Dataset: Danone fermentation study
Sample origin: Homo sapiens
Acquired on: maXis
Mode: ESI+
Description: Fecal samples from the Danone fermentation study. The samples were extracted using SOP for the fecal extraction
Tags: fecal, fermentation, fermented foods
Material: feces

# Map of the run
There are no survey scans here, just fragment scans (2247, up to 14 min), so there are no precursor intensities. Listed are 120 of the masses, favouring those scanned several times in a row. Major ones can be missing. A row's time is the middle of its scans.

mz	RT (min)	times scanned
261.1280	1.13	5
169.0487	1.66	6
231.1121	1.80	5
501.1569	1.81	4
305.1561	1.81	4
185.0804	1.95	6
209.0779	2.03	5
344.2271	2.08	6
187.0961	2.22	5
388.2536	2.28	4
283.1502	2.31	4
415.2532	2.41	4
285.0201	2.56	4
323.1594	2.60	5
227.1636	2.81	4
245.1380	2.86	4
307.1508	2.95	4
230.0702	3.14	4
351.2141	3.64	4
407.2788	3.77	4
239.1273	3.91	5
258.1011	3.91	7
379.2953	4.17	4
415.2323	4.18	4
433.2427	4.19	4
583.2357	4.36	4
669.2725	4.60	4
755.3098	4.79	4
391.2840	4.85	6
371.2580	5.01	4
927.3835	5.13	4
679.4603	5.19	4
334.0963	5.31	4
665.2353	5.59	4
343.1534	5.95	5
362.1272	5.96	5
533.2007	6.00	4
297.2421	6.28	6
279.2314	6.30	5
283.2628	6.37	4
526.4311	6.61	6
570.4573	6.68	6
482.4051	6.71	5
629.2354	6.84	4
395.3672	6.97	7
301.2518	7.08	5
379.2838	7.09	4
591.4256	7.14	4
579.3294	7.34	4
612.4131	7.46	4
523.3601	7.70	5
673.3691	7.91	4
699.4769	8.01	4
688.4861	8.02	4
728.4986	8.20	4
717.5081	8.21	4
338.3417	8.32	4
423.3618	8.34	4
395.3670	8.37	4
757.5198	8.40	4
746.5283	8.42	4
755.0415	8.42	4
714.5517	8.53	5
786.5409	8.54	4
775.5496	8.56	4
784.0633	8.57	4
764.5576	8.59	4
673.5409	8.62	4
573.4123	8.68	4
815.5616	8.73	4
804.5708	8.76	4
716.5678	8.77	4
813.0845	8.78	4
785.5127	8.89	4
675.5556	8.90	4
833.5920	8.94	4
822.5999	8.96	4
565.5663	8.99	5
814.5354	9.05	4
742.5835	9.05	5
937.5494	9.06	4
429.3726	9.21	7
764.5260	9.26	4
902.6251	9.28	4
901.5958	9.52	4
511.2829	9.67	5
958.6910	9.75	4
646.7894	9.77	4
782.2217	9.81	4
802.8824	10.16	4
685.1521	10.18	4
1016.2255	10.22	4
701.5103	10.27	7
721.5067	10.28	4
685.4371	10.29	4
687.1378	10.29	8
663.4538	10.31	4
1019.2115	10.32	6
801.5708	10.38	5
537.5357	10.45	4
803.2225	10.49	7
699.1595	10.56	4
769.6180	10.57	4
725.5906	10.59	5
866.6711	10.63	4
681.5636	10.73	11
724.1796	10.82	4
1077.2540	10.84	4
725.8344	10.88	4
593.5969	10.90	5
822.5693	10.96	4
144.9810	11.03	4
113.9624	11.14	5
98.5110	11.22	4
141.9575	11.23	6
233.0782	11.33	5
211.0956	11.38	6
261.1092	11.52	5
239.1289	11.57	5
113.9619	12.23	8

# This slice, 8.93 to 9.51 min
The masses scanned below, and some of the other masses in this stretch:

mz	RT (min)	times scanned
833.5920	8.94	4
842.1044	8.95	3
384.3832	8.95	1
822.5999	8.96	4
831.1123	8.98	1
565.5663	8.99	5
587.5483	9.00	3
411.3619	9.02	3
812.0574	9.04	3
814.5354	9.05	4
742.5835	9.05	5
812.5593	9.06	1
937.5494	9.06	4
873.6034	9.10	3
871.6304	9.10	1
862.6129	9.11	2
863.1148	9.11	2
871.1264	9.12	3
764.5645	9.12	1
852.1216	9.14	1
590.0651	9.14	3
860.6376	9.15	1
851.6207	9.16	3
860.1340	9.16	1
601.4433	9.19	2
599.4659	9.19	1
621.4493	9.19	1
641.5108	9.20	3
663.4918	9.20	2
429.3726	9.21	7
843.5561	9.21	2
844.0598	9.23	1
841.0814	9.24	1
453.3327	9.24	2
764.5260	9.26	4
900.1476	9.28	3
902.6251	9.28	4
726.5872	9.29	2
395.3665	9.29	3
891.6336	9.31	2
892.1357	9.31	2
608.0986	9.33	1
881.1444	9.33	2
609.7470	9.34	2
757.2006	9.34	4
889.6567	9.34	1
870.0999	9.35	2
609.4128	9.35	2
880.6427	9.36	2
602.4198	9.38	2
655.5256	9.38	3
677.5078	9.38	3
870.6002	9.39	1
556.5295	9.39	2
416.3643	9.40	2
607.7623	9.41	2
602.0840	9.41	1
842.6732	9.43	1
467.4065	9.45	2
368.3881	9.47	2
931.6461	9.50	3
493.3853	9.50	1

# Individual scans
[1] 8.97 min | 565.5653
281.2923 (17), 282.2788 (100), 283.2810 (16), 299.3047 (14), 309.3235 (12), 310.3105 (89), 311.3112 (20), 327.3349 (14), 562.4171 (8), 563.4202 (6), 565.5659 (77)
Composition C36H73N2O2+; not identified further. This scan alone may not settle the call.

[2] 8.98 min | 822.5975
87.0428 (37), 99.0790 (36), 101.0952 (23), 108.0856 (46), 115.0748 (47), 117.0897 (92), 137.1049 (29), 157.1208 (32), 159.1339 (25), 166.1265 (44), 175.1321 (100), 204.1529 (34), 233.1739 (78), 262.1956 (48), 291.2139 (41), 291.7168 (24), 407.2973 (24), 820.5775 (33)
Small ions: 115.0748 C6H11O2+, 101.0952 C6H13O+. No formula scored well. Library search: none.

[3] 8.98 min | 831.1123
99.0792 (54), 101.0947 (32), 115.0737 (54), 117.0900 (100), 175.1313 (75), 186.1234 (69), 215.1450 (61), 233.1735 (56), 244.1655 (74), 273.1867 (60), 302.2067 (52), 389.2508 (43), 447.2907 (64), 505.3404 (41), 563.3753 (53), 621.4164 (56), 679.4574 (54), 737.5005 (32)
Small ions: 117.0900 C6H13O2+. No formula scored well. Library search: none.

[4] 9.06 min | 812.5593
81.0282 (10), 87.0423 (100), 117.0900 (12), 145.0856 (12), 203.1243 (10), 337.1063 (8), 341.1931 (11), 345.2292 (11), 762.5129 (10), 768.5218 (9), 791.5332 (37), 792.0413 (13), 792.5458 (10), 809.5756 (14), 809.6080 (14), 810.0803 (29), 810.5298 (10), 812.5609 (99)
Small ions: 145.0856 C7H13O3+, 117.0900 C6H13O2+. No formula scored well. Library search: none.

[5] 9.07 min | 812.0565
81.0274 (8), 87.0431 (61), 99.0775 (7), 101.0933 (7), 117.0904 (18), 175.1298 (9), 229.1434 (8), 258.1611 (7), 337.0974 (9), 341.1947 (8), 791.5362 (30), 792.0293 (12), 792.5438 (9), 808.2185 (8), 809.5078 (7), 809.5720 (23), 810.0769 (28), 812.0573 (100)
Small ions: 117.0904 C6H13O2+, 87.0431 C4H7O2+. No formula scored well. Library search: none.

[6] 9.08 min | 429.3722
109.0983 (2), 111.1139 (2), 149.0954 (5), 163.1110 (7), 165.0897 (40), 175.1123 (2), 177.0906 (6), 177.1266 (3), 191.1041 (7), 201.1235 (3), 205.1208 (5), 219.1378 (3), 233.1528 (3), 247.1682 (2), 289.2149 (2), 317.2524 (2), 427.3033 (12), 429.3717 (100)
C29H49O2+; most likely C29H48O2 as [M+H]+. No structure assigned. Estimated probability 0.86. Class: Prenol lipids.
Candidates for C29H48O2 [M+H]+, with the chance of each:
Cc1c(C)c2c(c(C)c1O)CCC(C)(C=CCC(C)CCCC(C)CCCC(C)C)O2, p=0.25
Cc1c(C)c2c(c(C)c1O)CCC(C)(CCCC(C)CCCC(C)CCC1CC1C)O2, p=0.04
C=C(C)C(CCC(C)CCCC(C)C)CCC1(C)CCc2c(C)c(O)c(C)c(C)c2O1, p=0.03
other, p=0.68
Fragment ions:
m/z 429.3717 C29H49O2+ (precursor)
m/z 289.2149 C19H29O2+ (C10H20 lost)
m/z 247.1682 C16H23O2+ (C13H26 lost)
m/z 233.1528 C15H21O2+ (C14H28 lost)
m/z 219.1378 C14H19O2+
m/z 205.1208 C13H17O2+
m/z 177.1266 C12H17O+
m/z 177.0906 C11H13O2+
m/z 165.0897 C10H13O2+
m/z 163.1110 C11H15O+
m/z 149.0954 C10H13O+

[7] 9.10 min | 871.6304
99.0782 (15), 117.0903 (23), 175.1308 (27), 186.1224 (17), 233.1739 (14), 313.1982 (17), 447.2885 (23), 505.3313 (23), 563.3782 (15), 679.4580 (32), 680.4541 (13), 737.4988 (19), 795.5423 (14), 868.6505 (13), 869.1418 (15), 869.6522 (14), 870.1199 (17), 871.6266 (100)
Small ions: 117.0903 C6H13O2+. No formula scored well. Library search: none.

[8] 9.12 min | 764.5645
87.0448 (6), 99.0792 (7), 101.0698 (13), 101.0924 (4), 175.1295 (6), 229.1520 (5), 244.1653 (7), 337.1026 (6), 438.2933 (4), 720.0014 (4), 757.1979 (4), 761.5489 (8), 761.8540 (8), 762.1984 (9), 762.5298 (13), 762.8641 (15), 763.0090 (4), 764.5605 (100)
Ion formula probably C42H79NNaO9+. This ion alone may not settle the call.

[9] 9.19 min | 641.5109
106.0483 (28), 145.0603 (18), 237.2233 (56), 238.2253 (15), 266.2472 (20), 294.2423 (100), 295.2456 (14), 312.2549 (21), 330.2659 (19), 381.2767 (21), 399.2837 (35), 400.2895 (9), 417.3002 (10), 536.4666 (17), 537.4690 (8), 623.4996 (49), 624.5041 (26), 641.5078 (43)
C36H69N2O7+; most likely C36H68N2O7 as [M+H]+. No structure assigned. Estimated probability 1.00.
Candidates for C36H68N2O7 [M+H]+, with the chance of each:
Topostin D (D640), CCCCCCCCCCCCCC(CC(=O)NCC(=O)NC(CO)C(=O)O)OC(=O)CCCCCCCCCCCC(C)C, p=0.14
CC(C)CCCCCCCCCCCC(=O)OC(CCCCCCCCCCC(C)C)CC(=O)NCC(=O)NC(CO)C(=O)O, p=0.14
NAGlySer 15:0/16:0, CCCCCCCCCCCCCCC(=O)OC(CCCCCCCC)CCCCCCC(=O)NCC(=O)NC(CO)C(=O)O, p=0.04
other, p=0.68
Fragment ions:
m/z 641.5078 C36H69N2O7+ (precursor)
m/z 624.5041 C36H68N2O6+•
m/z 536.4666 C33H62NO4+ (C3H7NO3 lost)
m/z 399.2837 C21H39N2O5+
m/z 330.2659 C21H34N2O+•
m/z 312.2549 C21H32N2+•
m/z 294.2423 C18H32NO2+
m/z 266.2472 C17H32NO+
m/z 145.0603 C5H9N2O3+

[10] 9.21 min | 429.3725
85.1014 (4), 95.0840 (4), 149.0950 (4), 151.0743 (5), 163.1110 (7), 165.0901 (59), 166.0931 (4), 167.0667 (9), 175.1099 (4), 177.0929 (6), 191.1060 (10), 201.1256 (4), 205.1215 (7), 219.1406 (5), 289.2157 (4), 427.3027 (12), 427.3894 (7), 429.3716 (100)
Ion formula probably C29H49O2+. Estimated probability 0.58.
Fragment ions:
m/z 429.3716 C29H49O2+ (precursor)
m/z 289.2157 C19H29O2+ (C10H20 lost)
m/z 205.1215 C13H17O2+
m/z 201.1256 C14H17O+
m/z 191.1060 C12H15O2+
m/z 175.1099 C12H15O+
m/z 165.0901 C10H13O2+
m/z 163.1110 C11H15O+
m/z 151.0743 C9H11O2+
m/z 149.0950 C10H13O+
m/z 85.1014 C6H13+

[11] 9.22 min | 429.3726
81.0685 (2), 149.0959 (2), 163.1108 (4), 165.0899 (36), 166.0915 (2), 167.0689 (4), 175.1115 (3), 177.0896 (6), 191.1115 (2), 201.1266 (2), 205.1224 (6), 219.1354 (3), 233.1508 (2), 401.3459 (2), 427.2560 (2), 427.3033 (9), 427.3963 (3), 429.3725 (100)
Composition C29H49O2+; not identified further. This scan alone may not settle the call. Estimated probability 0.97.
Fragment ions:
m/z 429.3725 C29H49O2+ (precursor)
m/z 201.1266 C14H17O+
m/z 177.0896 C11H13O2+
m/z 175.1115 C12H15O+
m/z 165.0899 C10H13O2+
m/z 163.1108 C11H15O+
m/z 149.0959 C10H13O+
m/z 81.0685 C6H9+

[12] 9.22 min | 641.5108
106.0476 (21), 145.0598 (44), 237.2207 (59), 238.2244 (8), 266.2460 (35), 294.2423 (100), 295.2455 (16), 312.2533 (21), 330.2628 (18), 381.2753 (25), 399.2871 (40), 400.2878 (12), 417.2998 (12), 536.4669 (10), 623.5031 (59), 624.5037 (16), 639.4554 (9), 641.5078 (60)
Ion formula probably C36H69N2O7+. This scan alone may not settle the call. Estimated probability 0.78.
Candidates for C36H68N2O7 [M+H]+, with the chance of each:
CC(C)CCCCCCCCCCCC(=O)OC(CCCCCCCCCCC(C)C)CC(=O)NCC(=O)NC(CO)C(=O)O, p=0.24
Topostin D (D640), CCCCCCCCCCCCCC(CC(=O)NCC(=O)NC(CO)C(=O)O)OC(=O)CCCCCCCCCCCC(C)C, p=0.10
NAGlySer 15:0/16:0, CCCCCCCCCCCCCCC(=O)OC(CCCCCCCC)CCCCCCC(=O)NCC(=O)NC(CO)C(=O)O, p=0.08
other, p=0.58
Fragment ions:
m/z 641.5078 C36H69N2O7+ (precursor)
m/z 330.2628 C18H36NO4+
m/z 312.2533 C21H32N2+•
m/z 294.2423 C18H32NO2+
m/z 266.2460 C17H32NO+
m/z 237.2207 C16H29O+
m/z 145.0598 C5H9N2O3+

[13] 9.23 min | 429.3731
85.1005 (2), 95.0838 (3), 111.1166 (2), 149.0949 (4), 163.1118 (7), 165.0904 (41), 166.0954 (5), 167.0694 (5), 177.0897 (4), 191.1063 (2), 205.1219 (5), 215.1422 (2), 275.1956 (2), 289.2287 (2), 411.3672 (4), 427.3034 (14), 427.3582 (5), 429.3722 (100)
Composition C29H49O2+; not identified further. This scan alone may not settle the call. Estimated probability 0.97.
Fragment ions:
m/z 429.3722 C29H49O2+ (precursor)
m/z 215.1422 C15H19O+
m/z 205.1219 C13H17O2+
m/z 191.1063 C12H15O2+
m/z 177.0897 C11H13O2+
m/z 165.0904 C10H13O2+
m/z 163.1118 C11H15O+
m/z 149.0949 C10H13O+
m/z 111.1166 C8H15+
m/z 85.1005 C6H13+

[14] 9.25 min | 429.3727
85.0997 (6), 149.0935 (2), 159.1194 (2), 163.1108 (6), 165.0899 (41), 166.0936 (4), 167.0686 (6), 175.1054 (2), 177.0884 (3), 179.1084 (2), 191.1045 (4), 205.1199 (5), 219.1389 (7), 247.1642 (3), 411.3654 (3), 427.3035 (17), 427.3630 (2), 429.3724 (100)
Ion formula probably C29H49O2+. Estimated probability 0.82.
Fragment ions:
m/z 429.3724 C29H49O2+ (precursor)
m/z 165.0899 C10H13O2+
m/z 163.1108 C11H15O+

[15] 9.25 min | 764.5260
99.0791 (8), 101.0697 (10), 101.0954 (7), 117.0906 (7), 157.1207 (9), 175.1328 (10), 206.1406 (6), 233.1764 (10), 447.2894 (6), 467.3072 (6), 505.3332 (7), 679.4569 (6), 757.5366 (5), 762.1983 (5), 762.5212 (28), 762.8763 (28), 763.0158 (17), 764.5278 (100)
Small ions: 117.0906 C6H13O2+, 101.0954 C6H13O+. No formula scored well. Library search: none.

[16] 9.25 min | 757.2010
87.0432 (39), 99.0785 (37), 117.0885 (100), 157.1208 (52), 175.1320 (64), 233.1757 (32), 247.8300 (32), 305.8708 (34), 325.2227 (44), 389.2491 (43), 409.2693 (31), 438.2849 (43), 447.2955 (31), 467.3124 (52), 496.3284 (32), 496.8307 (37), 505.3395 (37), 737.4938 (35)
Small ions: 87.0432 C4H7O2+. No formula scored well. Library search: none.

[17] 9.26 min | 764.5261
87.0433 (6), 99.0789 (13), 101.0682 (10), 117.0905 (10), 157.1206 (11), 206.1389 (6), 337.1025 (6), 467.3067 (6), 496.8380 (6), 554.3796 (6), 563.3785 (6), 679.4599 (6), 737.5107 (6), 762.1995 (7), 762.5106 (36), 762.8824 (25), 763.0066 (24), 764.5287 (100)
Precursor loses HCN to 737.5107. Small ions: 117.0905 C6H13O2+, 87.0433 C4H7O2+. No formula scored well. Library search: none.

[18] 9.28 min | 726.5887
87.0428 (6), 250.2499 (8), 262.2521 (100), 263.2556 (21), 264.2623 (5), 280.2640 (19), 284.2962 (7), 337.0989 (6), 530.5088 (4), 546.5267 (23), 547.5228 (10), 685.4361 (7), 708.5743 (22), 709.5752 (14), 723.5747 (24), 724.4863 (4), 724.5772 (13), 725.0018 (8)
C42H80NO8+; most likely C42H79NO8 as [M+H]+. No structure assigned. Estimated probability 0.86. Class: Sphingolipids. This scan alone may not settle the call.
Fragment ions:
m/z 708.5743 C42H78NO7+ (H2O lost)
m/z 547.5228 C40H67+
m/z 262.2521 C18H32N+
m/z 87.0428 C4H7O2+

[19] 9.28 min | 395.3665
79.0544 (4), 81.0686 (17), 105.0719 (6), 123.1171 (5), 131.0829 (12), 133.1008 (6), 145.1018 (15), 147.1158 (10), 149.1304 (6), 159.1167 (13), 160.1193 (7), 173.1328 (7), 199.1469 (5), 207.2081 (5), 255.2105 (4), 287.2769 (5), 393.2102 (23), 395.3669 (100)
Ion formula probably C29H47+.

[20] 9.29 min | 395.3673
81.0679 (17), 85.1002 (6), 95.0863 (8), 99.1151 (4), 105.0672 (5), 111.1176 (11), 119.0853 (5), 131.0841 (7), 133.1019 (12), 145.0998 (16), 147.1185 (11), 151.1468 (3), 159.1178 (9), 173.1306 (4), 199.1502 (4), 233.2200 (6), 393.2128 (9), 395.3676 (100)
Ion formula probably C29H47+. This scan alone may not settle the call.

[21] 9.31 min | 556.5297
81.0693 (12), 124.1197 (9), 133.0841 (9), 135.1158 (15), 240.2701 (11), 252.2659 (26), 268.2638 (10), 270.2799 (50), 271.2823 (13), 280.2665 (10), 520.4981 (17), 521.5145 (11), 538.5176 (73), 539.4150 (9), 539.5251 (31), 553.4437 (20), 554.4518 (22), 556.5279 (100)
Likely the lipid Cer 34:0;O3 (C34H69NO4, [M+H]+).

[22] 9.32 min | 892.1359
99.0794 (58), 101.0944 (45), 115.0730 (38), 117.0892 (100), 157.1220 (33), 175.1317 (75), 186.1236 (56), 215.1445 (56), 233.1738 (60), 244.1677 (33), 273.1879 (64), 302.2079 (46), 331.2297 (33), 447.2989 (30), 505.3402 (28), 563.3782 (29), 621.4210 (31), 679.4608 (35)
Small ions: 157.1220 C9H17O2+. No formula scored well. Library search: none.

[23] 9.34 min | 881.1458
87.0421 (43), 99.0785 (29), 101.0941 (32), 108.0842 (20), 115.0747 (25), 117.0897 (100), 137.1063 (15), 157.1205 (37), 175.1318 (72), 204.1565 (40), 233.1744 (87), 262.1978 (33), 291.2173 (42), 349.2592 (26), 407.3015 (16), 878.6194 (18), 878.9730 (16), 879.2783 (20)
Small ions: 137.1063 C8H13N2+, 115.0747 C6H11O2+. No formula scored well. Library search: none.

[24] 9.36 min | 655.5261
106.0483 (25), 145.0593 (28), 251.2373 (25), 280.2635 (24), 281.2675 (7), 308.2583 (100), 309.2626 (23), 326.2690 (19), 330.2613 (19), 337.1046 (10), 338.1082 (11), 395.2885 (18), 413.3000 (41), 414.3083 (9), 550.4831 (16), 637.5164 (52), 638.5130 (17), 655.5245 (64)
Composition C37H71N2O7+; not identified further.

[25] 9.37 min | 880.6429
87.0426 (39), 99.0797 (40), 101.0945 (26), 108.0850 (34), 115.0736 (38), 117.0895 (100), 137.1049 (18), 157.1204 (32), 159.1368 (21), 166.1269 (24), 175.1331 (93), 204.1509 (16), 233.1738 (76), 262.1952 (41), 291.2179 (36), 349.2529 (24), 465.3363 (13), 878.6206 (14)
Small ions: 159.1368 C9H19O2+, 99.0797 C6H11O+. No formula scored well. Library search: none.

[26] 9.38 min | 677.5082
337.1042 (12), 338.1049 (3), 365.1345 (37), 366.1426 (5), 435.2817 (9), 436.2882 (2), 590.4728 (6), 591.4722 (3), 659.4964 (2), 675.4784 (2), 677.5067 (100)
Ion formula probably C37H70N2NaO7+.

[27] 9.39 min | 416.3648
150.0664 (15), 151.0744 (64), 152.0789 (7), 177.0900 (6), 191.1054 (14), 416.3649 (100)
Tentative formulas, best first: C24H51NO2P+, score 0.19. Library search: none.

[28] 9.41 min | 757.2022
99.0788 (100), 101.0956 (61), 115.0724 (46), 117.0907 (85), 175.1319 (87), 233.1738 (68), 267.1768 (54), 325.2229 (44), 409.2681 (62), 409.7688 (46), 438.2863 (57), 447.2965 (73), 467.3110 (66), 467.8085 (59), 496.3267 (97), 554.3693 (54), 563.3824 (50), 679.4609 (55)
Small ions: 117.0907 C6H13O2+, 101.0956 C6H13O+. No formula scored well. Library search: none.

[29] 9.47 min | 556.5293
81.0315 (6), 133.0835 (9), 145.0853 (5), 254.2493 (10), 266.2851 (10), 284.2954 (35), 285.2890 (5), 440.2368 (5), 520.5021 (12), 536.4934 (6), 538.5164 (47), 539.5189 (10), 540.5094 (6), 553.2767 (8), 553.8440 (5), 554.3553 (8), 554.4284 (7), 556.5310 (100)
Precursor loses H2O to 538.5164. Small ions: 145.0853 C7H13O3+. No formula scored well. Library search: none.

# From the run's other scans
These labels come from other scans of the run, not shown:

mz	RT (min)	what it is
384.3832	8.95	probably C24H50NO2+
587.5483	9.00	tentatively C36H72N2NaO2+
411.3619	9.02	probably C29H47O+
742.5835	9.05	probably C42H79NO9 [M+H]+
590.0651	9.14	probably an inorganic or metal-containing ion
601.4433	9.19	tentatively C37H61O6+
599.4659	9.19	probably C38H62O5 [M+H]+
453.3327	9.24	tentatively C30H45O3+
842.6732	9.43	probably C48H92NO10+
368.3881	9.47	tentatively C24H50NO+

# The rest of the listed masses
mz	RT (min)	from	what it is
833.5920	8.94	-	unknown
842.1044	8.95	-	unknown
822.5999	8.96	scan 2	unknown
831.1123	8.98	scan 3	unknown
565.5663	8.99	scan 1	probably C36H73N2O2+
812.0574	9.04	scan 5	unknown
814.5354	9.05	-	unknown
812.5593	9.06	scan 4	unknown
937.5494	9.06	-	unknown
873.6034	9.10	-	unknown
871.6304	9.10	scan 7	unknown
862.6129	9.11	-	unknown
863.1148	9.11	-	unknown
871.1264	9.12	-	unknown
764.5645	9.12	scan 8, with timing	probably [M+Na]+ of the molecule that gives 742.5835 (C42H79NO9)
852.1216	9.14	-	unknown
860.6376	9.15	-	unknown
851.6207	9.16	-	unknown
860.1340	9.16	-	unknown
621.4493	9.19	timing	probably [M+Na]+ of the molecule that gives 599.4659 (C38H62O5)
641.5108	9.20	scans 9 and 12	probably C36H68N2O7 [M+H]+
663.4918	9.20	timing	probably [M+Na]+ of the molecule that gives 641.5108 (C36H68N2O7)
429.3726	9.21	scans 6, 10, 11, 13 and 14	probably C29H48O2 [M+H]+
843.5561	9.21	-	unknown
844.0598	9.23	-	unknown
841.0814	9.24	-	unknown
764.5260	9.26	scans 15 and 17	unknown
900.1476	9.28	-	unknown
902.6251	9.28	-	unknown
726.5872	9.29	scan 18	probably C42H79NO8 [M+H]+
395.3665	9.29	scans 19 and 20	tentatively C29H47+
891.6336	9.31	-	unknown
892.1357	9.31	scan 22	unknown
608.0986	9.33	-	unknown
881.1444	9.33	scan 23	unknown
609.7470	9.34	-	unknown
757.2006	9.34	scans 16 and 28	unknown
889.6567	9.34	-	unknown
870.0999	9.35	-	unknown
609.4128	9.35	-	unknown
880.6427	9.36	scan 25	unknown
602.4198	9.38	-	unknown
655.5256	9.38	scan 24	probably C37H71N2O7+
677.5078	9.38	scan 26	tentatively C37H70N2NaO7+
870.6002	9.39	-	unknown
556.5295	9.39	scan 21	likely Cer 34:0;O3, C34H69NO4 [M+H]+
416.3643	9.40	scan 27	unknown
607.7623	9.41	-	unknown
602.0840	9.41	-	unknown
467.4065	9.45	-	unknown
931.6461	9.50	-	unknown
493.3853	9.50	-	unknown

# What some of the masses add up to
- At 9.05 min, 2 masses probably come from one molecule, C42H79NO9: 742.5835 [M+H]+ and 764.5645 [M+Na]+.
- At 9.19 min, 2 masses probably come from one molecule, C38H62O5: 599.4659 [M+H]+ and 621.4493 [M+Na]+.
- At 9.20 min, 2 masses probably come from one molecule, C36H68N2O7: 641.5108 [M+H]+ and 663.4918 [M+Na]+.